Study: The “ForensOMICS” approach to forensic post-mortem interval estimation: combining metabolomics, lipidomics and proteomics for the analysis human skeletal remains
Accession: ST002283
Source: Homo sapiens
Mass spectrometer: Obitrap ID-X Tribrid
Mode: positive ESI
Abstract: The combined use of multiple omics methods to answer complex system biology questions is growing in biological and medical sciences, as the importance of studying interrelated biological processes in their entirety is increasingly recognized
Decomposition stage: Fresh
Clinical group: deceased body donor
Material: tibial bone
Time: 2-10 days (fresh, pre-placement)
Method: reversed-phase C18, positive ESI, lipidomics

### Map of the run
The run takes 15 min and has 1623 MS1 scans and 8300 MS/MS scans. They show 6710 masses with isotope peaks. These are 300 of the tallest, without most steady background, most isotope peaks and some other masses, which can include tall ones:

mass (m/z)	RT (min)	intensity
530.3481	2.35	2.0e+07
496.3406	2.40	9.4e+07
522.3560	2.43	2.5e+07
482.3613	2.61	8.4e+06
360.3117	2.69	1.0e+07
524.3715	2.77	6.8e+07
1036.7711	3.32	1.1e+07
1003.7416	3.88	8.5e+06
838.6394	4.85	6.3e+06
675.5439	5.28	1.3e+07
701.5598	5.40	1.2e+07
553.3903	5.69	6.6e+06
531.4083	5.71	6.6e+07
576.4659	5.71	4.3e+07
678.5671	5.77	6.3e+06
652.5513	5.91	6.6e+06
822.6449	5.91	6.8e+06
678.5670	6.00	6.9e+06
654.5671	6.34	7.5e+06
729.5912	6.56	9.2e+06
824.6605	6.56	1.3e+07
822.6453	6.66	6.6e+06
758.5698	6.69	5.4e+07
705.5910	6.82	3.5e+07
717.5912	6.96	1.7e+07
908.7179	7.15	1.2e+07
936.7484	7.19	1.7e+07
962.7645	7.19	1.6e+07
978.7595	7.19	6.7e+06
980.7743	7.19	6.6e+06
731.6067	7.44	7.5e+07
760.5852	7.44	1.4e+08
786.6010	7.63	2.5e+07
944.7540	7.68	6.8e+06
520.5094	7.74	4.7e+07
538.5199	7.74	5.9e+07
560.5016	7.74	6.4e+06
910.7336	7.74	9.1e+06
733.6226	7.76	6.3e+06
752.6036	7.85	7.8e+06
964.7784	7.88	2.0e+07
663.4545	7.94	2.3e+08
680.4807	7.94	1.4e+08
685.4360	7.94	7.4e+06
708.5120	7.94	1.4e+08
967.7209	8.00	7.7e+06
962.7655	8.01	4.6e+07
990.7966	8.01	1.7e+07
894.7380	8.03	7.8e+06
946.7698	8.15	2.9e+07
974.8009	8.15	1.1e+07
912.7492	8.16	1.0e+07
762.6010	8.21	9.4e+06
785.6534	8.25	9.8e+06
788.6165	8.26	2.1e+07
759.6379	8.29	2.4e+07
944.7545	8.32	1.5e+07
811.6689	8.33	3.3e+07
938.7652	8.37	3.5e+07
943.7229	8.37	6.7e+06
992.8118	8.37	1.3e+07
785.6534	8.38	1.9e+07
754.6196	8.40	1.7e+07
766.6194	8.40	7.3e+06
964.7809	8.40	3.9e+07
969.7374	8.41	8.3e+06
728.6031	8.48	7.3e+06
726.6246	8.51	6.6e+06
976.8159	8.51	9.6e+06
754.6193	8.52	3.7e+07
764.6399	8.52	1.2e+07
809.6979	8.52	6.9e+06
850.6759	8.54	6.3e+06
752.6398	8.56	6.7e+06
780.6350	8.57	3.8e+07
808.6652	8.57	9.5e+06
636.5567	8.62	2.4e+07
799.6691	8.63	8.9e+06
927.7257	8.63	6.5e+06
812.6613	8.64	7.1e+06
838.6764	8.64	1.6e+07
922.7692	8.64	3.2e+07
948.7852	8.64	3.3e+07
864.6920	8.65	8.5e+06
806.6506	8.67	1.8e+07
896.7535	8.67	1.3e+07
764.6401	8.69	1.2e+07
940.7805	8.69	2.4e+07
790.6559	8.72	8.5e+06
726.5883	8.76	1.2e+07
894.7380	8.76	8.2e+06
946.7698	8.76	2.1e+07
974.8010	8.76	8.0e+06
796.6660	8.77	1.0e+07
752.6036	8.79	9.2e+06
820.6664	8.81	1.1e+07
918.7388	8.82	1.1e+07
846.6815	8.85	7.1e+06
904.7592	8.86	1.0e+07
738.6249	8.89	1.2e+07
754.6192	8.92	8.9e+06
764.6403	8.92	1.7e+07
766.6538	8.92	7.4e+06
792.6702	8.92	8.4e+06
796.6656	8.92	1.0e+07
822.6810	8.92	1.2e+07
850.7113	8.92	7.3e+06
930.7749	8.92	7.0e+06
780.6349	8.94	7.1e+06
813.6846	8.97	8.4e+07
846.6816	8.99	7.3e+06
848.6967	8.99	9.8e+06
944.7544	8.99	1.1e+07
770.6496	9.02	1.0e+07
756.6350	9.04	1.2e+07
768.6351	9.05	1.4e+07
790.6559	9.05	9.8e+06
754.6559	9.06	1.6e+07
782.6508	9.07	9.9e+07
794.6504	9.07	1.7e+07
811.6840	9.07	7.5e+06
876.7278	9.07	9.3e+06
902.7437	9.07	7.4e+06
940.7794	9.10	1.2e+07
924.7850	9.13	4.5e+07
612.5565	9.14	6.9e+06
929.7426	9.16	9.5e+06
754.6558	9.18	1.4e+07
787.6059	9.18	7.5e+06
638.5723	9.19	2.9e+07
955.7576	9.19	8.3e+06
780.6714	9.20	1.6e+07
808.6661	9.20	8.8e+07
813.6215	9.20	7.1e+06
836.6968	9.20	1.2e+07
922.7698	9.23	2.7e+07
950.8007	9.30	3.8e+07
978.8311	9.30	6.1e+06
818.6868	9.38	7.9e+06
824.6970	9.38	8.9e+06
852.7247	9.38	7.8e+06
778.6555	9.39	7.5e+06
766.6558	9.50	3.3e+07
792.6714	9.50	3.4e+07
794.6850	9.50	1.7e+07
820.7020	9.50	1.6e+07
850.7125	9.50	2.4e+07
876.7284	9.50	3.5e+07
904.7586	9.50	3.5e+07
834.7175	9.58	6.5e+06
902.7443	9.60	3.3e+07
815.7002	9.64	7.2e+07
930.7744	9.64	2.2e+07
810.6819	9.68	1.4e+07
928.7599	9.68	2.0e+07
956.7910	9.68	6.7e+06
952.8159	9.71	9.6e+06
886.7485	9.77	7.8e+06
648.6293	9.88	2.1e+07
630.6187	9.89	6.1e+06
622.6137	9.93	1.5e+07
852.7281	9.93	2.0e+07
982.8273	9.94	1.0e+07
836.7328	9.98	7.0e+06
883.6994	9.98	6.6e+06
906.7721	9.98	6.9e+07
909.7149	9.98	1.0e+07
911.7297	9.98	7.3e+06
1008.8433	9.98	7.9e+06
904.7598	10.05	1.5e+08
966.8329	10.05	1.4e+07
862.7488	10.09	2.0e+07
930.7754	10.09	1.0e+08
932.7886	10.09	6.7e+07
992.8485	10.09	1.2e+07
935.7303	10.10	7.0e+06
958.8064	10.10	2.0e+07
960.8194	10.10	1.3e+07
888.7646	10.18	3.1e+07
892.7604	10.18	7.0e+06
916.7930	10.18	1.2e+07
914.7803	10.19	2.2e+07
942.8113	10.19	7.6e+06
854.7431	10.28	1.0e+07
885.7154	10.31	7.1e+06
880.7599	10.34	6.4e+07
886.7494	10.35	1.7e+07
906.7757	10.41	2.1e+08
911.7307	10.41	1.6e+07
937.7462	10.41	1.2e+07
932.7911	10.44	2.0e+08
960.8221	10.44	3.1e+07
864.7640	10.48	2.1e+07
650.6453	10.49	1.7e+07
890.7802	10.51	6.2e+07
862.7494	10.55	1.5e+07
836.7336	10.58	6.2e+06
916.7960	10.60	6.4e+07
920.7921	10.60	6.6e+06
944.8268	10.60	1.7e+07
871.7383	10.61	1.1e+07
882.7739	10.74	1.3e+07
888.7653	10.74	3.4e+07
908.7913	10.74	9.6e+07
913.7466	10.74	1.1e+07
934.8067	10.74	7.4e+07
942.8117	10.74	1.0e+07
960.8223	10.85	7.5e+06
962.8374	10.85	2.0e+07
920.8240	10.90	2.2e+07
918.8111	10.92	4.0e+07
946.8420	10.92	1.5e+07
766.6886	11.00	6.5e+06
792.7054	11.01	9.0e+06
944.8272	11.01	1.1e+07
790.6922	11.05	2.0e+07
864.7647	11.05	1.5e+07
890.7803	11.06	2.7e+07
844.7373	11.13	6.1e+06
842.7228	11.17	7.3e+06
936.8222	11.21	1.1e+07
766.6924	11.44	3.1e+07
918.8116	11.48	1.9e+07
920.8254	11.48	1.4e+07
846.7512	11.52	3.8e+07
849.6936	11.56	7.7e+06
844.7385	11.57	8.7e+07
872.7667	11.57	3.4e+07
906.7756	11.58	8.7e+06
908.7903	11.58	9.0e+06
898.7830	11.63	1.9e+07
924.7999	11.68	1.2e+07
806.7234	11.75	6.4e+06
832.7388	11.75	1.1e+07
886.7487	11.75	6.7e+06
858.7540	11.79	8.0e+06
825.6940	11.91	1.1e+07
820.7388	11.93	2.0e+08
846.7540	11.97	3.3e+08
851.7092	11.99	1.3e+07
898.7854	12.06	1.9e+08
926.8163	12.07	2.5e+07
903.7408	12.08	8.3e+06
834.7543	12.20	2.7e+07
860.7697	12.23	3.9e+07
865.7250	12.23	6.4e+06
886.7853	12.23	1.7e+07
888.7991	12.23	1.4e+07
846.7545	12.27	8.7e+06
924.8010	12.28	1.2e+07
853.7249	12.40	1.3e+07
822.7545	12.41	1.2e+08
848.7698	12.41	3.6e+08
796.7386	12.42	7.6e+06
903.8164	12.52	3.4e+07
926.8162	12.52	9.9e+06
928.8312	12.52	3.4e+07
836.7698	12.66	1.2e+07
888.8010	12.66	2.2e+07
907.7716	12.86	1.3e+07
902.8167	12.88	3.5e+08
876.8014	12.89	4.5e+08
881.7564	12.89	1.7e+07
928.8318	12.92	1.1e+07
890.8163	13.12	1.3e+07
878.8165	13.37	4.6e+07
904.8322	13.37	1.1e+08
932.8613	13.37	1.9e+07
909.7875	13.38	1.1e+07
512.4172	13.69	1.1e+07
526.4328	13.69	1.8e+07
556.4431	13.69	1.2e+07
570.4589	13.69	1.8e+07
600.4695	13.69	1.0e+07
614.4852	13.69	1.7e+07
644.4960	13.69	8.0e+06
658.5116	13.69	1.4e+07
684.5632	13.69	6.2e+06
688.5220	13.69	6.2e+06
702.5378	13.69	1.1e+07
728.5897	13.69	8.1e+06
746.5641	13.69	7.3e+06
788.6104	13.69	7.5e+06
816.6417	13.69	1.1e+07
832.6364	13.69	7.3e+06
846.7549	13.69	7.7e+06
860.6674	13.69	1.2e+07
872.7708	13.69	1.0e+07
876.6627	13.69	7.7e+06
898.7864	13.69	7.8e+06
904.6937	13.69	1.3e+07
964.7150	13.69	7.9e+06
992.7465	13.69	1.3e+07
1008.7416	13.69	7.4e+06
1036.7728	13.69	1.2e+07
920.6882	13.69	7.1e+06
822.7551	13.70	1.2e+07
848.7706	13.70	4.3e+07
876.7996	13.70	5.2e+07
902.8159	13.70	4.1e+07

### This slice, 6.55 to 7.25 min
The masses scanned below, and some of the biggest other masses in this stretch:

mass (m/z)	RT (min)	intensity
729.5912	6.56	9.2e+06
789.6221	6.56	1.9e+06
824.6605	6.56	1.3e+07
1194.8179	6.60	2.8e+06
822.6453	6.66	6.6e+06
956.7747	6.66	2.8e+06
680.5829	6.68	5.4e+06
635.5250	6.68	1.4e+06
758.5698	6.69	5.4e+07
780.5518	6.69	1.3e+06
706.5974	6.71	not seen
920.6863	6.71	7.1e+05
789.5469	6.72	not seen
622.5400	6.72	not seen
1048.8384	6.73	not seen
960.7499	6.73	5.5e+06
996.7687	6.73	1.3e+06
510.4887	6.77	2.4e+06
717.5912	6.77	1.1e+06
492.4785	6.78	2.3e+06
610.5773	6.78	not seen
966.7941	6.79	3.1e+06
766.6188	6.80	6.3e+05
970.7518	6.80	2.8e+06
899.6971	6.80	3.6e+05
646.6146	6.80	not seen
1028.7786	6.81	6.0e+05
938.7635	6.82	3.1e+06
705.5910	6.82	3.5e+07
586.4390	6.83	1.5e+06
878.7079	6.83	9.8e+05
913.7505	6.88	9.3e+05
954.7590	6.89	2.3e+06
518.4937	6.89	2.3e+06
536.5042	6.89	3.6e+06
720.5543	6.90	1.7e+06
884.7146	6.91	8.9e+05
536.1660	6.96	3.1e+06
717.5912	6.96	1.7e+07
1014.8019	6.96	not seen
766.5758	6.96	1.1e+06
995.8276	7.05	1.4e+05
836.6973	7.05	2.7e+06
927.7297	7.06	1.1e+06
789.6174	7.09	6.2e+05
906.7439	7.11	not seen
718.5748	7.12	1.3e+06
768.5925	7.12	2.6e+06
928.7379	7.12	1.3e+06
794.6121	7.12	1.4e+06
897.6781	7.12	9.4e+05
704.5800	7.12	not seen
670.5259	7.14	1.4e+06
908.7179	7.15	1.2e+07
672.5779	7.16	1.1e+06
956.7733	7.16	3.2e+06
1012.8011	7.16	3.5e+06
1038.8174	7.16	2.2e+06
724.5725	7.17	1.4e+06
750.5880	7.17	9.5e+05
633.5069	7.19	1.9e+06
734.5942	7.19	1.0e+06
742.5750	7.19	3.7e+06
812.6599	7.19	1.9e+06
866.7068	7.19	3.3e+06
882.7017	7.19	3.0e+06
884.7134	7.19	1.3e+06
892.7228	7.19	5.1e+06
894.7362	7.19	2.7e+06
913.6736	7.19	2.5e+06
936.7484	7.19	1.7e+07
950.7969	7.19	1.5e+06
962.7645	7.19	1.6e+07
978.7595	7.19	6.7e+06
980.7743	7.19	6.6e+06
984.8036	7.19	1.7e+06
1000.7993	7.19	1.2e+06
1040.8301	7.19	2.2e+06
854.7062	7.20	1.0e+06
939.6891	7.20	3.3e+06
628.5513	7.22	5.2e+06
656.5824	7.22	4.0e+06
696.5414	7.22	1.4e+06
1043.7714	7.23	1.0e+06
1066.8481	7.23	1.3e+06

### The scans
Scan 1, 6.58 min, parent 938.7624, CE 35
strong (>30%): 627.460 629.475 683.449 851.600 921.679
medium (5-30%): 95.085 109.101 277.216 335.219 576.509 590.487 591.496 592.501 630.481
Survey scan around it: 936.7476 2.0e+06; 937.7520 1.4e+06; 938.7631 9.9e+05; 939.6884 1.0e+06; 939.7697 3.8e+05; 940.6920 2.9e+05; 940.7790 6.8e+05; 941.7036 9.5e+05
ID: Fragments with one fitting formula: 109.101 C8H13+, 95.085 C7H11+. Formula: undetermined. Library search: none.

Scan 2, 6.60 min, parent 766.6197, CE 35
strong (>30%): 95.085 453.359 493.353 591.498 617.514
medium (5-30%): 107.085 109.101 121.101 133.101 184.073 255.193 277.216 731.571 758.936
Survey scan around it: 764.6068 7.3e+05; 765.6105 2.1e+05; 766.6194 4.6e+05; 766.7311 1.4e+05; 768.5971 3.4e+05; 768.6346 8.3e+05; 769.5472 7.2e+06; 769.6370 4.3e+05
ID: Fragments with one fitting formula: 109.101 C8H13+, 107.085 C8H11+, 95.085 C7H11+. Formula: undetermined. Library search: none.

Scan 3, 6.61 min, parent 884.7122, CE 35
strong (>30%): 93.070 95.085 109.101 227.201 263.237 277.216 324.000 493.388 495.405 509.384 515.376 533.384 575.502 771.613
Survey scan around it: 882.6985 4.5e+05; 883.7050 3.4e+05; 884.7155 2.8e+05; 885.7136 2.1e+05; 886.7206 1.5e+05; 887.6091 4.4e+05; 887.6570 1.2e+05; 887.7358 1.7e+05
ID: Fragments with one fitting formula: 109.101 C8H13+, 95.085 C7H11+, 93.070 C7H9+. Formula: undetermined. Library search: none.

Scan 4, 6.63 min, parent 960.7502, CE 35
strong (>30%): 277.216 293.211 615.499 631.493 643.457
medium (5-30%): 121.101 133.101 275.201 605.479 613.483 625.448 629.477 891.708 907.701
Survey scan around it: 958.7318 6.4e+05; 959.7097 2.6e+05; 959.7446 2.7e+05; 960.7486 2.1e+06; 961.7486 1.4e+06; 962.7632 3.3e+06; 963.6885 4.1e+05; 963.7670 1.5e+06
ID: Formula: undetermined. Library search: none.

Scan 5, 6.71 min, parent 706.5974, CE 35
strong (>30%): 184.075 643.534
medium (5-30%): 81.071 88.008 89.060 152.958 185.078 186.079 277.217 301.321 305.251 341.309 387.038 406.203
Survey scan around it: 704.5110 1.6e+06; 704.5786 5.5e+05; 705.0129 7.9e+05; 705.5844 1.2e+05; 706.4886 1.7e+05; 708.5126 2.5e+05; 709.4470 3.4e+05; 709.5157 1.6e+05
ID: Tentative composition C39H82N2O6P+. What was isolated is the M+1 isotope of that ion. Confidence 0.52.

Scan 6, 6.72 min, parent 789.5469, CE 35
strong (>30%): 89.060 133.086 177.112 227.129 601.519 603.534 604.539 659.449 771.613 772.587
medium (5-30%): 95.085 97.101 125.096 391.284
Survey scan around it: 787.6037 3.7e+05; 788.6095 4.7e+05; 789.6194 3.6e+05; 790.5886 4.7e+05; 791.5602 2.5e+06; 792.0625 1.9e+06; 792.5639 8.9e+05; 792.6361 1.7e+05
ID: Fragments with one fitting formula: 125.096 C8H13O+, 97.101 C7H13+, 95.085 C7H11+, 89.060 C4H9O2+. Possible markers: 89.060 (polyethylene glycol unit). Formula: undetermined. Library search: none.

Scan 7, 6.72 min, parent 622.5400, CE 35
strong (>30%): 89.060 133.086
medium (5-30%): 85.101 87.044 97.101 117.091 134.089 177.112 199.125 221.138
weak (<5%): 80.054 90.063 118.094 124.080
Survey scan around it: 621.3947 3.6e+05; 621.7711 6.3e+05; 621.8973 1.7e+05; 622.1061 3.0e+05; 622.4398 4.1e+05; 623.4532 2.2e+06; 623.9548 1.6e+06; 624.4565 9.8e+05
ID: Fragments with one fitting formula: 117.091 C6H13O2+, 97.101 C7H13+, 89.060 C4H9O2+, 87.044 C4H7O2+, 85.101 C6H13+. Possible markers: 89.060 (polyethylene glycol unit). Formula: undetermined. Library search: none.

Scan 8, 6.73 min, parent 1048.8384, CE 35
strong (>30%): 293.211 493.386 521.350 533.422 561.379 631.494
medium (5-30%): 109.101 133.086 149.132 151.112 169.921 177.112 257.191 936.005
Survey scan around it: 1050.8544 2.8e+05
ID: Fragments with one fitting formula: 151.112 C10H15O+, 149.132 C11H17+, 109.101 C8H13+. Formula: undetermined. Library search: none.

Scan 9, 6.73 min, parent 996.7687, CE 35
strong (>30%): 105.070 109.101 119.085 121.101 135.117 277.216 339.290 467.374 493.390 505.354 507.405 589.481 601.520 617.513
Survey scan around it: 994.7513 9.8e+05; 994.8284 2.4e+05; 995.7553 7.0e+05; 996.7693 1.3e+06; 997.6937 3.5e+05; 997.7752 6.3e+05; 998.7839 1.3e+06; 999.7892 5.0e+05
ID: Fragments with one fitting formula: 135.117 C10H15+, 119.085 C9H11+, 109.101 C8H13+, 105.070 C8H9+. Formula: undetermined. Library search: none.

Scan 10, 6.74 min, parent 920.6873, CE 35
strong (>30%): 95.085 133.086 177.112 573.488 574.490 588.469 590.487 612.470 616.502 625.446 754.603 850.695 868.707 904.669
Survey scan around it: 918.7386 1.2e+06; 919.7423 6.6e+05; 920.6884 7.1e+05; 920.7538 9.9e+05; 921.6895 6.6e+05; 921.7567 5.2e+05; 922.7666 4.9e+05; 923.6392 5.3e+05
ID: Fragments with one fitting formula: 95.085 C7H11+. Formula: undetermined. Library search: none. The spectrum may be mixed.

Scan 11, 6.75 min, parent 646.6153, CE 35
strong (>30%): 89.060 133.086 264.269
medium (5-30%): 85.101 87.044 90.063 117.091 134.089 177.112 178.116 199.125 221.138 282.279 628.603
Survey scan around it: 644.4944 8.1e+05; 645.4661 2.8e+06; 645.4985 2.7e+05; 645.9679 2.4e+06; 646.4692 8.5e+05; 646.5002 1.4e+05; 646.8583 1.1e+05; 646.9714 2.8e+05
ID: ceramide; Cer 18:1;O2/24:2; C42H79NO3; [M+H]+.
Annotated peaks: 85.101: C6H13+; 87.044: C4H7O2+; 117.091: C6H13O2+; 264.269: C18H34N+; 282.279: C18H36NO+; 628.603: C42H78NO2+ (H2O lost)

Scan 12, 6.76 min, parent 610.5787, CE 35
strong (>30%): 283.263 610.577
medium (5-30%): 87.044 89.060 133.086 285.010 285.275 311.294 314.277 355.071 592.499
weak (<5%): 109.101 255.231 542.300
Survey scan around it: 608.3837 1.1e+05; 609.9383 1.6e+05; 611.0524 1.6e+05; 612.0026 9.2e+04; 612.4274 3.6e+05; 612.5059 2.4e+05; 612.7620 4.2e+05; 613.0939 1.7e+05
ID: The ion is C38H76NO4+. Confidence 0.99.
Annotated peaks: 87.044: C4H7O2+; 109.101: C8H13+; 255.231: C16H31O2+; 283.263: C18H35O2+; 311.294: C20H39O2+; 610.577: C38H76NO4+ (precursor)

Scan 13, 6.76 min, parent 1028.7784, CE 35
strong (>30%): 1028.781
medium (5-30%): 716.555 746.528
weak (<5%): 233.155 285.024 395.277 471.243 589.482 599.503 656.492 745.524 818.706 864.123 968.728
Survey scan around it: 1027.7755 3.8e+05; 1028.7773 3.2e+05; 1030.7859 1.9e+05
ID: Formula: undetermined. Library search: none.

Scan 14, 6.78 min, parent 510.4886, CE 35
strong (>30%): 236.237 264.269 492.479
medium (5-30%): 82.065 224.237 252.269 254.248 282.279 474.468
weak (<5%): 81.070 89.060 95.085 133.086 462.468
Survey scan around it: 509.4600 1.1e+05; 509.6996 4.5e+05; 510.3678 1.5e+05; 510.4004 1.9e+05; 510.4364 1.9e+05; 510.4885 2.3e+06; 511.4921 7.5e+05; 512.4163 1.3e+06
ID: ceramide; Cer 32:1;O2; C32H63NO3; [M+H]+.
Annotated peaks: 82.065: C5H8N+; 224.237: C15H30N+; 236.237: C16H30N+; 252.269: C17H34N+; 254.248: C16H32NO+; 264.269: C18H34N+; 282.279: C18H36NO+; 474.468: C32H60NO+ (2 H2O lost); 492.479: C32H62NO2+ (H2O lost)

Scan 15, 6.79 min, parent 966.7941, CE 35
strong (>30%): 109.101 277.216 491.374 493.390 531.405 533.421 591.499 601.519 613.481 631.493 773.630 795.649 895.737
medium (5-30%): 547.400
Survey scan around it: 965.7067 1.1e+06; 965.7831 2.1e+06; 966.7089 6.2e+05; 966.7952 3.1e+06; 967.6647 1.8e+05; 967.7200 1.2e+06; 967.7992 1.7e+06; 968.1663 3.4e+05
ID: Fragments with one fitting formula: 109.101 C8H13+. Formula: undetermined. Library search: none.

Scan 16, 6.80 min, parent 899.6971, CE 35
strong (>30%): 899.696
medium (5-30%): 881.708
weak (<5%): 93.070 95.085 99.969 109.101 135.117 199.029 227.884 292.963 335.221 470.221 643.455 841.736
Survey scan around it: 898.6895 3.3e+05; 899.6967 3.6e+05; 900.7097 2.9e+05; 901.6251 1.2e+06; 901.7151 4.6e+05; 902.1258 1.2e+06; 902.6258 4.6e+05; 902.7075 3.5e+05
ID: Tentative composition C55H95O9+. Another ion of the same compound would help confirm this.

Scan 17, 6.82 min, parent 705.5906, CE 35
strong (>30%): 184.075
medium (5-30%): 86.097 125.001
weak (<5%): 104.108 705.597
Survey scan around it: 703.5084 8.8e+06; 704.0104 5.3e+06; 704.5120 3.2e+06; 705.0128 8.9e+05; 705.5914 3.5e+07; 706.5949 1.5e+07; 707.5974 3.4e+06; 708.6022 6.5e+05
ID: The ion is C39H82N2O6P+. Confidence 1.00. Likely class: Sphingolipids.
Annotated peaks: 86.097: C5H12N+; 125.001: C2H6O4P+; 184.075: C12H10NO+; 705.597: C39H82N2O6P+ (precursor)

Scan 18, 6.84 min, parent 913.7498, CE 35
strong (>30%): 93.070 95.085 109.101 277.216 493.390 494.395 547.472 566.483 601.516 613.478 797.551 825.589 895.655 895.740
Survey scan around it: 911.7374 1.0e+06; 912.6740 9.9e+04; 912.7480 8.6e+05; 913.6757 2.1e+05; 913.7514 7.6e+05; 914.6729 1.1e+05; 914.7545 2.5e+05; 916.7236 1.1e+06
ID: Precursor loses H2O to 895.740. Fragments with one fitting formula: 109.101 C8H13+, 95.085 C7H11+, 93.070 C7H9+. Formula: undetermined. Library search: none.

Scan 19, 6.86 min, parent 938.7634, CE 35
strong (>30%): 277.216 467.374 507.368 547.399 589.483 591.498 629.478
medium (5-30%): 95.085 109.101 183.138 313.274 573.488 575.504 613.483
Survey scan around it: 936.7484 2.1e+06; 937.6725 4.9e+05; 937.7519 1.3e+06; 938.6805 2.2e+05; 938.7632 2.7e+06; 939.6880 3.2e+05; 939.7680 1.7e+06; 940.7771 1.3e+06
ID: Fragments with one fitting formula: 109.101 C8H13+, 95.085 C7H11+. Formula: undetermined. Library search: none.

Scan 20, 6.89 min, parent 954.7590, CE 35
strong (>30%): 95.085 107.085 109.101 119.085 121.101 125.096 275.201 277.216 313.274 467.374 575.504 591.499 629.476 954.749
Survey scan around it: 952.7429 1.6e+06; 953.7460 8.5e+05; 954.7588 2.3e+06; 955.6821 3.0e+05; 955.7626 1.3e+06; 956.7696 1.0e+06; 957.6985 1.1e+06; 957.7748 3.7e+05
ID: Fragments with one fitting formula: 119.085 C9H11+, 109.101 C8H13+, 107.085 C8H11+, 95.085 C7H11+. Formula: undetermined. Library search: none.

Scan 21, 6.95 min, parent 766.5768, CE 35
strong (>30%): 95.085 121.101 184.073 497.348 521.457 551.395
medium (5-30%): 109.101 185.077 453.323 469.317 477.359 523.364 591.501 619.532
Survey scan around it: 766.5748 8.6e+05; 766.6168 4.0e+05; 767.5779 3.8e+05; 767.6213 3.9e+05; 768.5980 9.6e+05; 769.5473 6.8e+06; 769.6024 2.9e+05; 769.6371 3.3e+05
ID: [M+H]+ of PC O-36:5, C44H80NO7P (rule-based lipid annotation).
Annotated peaks: 95.085: C7H11+; 109.101: C8H13+; 184.073: C5H15NO4P+; 521.457: C33H61O4+

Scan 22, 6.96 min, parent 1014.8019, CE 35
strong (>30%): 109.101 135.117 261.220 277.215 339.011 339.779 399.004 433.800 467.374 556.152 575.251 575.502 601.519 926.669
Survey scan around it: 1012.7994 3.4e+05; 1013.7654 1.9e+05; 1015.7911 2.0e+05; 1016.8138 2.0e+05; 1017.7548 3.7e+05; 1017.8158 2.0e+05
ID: Fragments with one fitting formula: 135.117 C10H15+, 109.101 C8H13+. Formula: undetermined. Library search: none.

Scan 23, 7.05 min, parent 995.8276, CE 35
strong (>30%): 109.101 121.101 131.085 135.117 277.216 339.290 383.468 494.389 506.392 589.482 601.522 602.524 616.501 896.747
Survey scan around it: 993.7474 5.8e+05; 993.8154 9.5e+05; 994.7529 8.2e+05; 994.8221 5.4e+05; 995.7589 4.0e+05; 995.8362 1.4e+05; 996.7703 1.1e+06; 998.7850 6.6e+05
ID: Fragments with one fitting formula: 135.117 C10H15+, 131.085 C10H11+, 109.101 C8H13+. Formula: undetermined. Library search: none. The spectrum may be mixed.

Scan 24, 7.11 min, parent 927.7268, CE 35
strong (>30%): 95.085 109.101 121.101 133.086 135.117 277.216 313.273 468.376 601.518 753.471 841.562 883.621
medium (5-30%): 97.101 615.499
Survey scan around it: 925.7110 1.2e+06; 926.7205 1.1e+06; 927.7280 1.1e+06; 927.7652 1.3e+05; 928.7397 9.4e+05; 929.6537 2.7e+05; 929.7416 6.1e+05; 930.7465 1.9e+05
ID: Tentative composition C57H99O9+. Confidence 0.61.
Annotated peaks: 95.085: C7H11+; 97.101: C7H13+; 109.101: C8H13+; 135.117: C10H15+; 277.216: C18H29O2+; 313.273: C19H37O3+; 468.376: C35H48+•; 601.518: C39H69O4+; 615.499: C39H67O5+

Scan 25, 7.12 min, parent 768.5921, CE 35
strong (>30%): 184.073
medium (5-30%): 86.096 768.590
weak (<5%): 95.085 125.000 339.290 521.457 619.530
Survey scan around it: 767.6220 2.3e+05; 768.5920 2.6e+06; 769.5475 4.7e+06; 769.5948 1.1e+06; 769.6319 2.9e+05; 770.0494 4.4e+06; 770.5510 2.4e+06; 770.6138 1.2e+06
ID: Lipid: PC O-36:4 (C44H82NO7P, [M+H]+). Only the total of carbons and double bonds is known.
Annotated peaks: 86.096: C5H12N+; 125.000: C2H6O4P+; 184.073: C5H15NO4P+; 768.590: C44H83NO7P+ (precursor)

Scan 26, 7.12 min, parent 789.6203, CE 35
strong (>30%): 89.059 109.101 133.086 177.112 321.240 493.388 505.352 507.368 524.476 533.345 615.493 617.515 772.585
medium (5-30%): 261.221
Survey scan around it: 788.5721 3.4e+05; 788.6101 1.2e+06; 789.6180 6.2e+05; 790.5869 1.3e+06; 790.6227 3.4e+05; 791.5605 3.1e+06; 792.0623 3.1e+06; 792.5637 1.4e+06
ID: Tentative composition C44H87NO8P+. What was isolated is the M+1 isotope of that ion. Confidence 0.72.

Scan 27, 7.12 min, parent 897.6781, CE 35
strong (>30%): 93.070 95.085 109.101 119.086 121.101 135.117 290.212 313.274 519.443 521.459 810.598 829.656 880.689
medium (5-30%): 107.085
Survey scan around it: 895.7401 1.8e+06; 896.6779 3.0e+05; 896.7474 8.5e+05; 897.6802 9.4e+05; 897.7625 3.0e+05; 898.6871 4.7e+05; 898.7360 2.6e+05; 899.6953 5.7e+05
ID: Fragments with one fitting formula: 135.117 C10H15+, 119.086 C9H11+, 109.101 C8H13+, 107.085 C8H11+, 95.085 C7H11+, 93.070 C7H9+. Formula: undetermined. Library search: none.

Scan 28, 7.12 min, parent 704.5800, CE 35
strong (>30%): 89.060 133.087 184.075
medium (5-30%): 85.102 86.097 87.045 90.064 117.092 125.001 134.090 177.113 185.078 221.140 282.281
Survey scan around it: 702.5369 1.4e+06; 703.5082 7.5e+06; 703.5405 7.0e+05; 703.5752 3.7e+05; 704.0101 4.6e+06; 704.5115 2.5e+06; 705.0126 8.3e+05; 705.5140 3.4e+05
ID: Fragments with one fitting formula: 117.092 C6H13O2+, 89.060 C4H9O2+, 87.045 C4H7O2+, 86.097 C5H12N+, 85.102 C6H13+. Possible markers: 89.060 (polyethylene glycol unit). Formula: undetermined. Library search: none.

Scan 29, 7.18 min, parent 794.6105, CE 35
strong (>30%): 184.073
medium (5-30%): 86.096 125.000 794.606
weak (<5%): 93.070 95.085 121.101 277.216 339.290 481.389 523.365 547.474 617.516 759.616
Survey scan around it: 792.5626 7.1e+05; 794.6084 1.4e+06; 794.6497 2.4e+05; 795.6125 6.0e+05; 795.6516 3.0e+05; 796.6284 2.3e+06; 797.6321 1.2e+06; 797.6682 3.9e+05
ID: Lipid: PC O-38:5 (C46H84NO7P, [M+H]+). Sum composition; the individual chains are not resolved.
Annotated peaks: 86.096: C5H12N+; 95.085: C7H11+; 125.000: C2H6O4P+; 184.073: C5H15NO4P+; 547.474: C35H63O4+; 794.606: C46H85NO7P+ (precursor)

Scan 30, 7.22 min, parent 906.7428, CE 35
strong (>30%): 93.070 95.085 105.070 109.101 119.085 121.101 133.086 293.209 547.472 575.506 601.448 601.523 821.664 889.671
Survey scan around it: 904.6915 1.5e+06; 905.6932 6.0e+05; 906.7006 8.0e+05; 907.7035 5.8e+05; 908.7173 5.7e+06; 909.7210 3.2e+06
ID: Fragments with one fitting formula: 119.085 C9H11+, 109.101 C8H13+, 105.070 C8H9+, 95.085 C7H11+, 93.070 C7H9+. Formula: undetermined. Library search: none.

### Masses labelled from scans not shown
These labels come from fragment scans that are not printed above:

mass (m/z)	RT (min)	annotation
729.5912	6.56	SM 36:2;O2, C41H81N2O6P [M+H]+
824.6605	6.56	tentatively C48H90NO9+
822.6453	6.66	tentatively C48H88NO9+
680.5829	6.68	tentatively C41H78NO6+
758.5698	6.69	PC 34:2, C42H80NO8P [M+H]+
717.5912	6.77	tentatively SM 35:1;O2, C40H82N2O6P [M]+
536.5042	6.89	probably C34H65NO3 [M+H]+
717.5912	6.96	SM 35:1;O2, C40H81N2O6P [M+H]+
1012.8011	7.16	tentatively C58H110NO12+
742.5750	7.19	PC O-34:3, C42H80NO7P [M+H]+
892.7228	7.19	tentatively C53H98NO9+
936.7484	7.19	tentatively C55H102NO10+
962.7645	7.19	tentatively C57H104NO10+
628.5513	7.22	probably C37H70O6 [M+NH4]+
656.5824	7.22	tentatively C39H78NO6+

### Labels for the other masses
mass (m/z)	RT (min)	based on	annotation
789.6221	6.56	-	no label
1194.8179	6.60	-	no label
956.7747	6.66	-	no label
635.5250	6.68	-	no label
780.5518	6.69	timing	probably [M+Na]+ of the molecule that gives 758.5698 (PC 34:2)
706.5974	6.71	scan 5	perhaps an isotope peak of C39H82N2O6P+ (not in the survey scan, so doubtful)
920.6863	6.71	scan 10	no label
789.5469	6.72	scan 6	no label
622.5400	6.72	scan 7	no label
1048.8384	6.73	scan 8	no label
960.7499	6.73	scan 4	no label
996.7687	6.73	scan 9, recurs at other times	no label (perhaps background, or a peak's tail)
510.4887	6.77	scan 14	Cer 32:1;O2, C32H63NO3 [M+H]+
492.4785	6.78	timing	probably [M+H-H2O]+ of the molecule that gives 510.4887 (Cer 32:1;O2)
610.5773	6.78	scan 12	C38H76NO4+ (not in the survey scan, so doubtful)
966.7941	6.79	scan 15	no label
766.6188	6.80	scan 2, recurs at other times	no label (perhaps background, or a peak's tail)
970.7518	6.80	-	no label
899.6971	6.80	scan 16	tentatively C55H95O9+
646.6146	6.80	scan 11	Cer 18:1;O2/24:2, C42H79NO3 [M+H]+ (not in the survey scan, so doubtful)
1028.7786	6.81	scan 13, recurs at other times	no label (perhaps background, or a peak's tail)
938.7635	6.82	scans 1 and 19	no label
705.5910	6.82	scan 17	C39H82N2O6P+
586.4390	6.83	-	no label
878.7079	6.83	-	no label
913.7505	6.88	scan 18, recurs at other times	no label (perhaps background, or a peak's tail)
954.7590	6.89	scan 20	no label
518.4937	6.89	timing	probably [M+H-H2O]+ of the molecule that gives 536.5042 (C34H65NO3)
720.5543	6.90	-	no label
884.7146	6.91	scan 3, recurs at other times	no label (perhaps background, or a peak's tail)
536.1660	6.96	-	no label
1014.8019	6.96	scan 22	no label
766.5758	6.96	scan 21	PC O-36:5, C44H80NO7P [M+H]+
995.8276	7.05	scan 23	no label
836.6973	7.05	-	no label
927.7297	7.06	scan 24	tentatively C57H99O9+
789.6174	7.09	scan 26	perhaps an isotope peak of C44H87NO8P+
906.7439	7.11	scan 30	no label
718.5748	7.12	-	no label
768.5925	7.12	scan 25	PC O-36:4, C44H82NO7P [M+H]+
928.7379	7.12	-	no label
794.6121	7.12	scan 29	PC O-38:5, C46H84NO7P [M+H]+
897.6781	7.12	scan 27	no label
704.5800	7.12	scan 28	no label
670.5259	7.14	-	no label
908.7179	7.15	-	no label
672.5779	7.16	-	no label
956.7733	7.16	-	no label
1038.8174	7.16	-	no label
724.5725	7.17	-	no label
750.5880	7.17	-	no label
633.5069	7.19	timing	probably [M+Na]+ of the molecule that gives 628.5513 (C37H70O6)
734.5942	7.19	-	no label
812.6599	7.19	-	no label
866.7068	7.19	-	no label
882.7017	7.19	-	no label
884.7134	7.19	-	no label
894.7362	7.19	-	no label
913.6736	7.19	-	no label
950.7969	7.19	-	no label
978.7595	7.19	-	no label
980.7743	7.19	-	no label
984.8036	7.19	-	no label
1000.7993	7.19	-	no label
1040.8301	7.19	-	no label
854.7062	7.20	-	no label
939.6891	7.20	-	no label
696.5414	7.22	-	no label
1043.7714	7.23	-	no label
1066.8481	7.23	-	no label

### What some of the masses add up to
- At 6.69 min, 2 masses probably come from one molecule, PC 34:2 (C42H80NO8P): 758.5698 [M+H]+ and 780.5518 [M+Na]+.
- At 6.77 min, 2 masses probably come from one molecule, Cer 32:1;O2 (C32H63NO3): 510.4887 [M+H]+ and 492.4785 [M+H-H2O]+.
- At 6.89 min, 2 masses probably come from one molecule, C34H65NO3: 536.5042 [M+H]+ and 518.4937 [M+H-H2O]+.
- At 7.22 min, 2 masses probably come from one molecule, C37H70O6: 628.5513 [M+NH4]+ and 633.5069 [M+Na]+.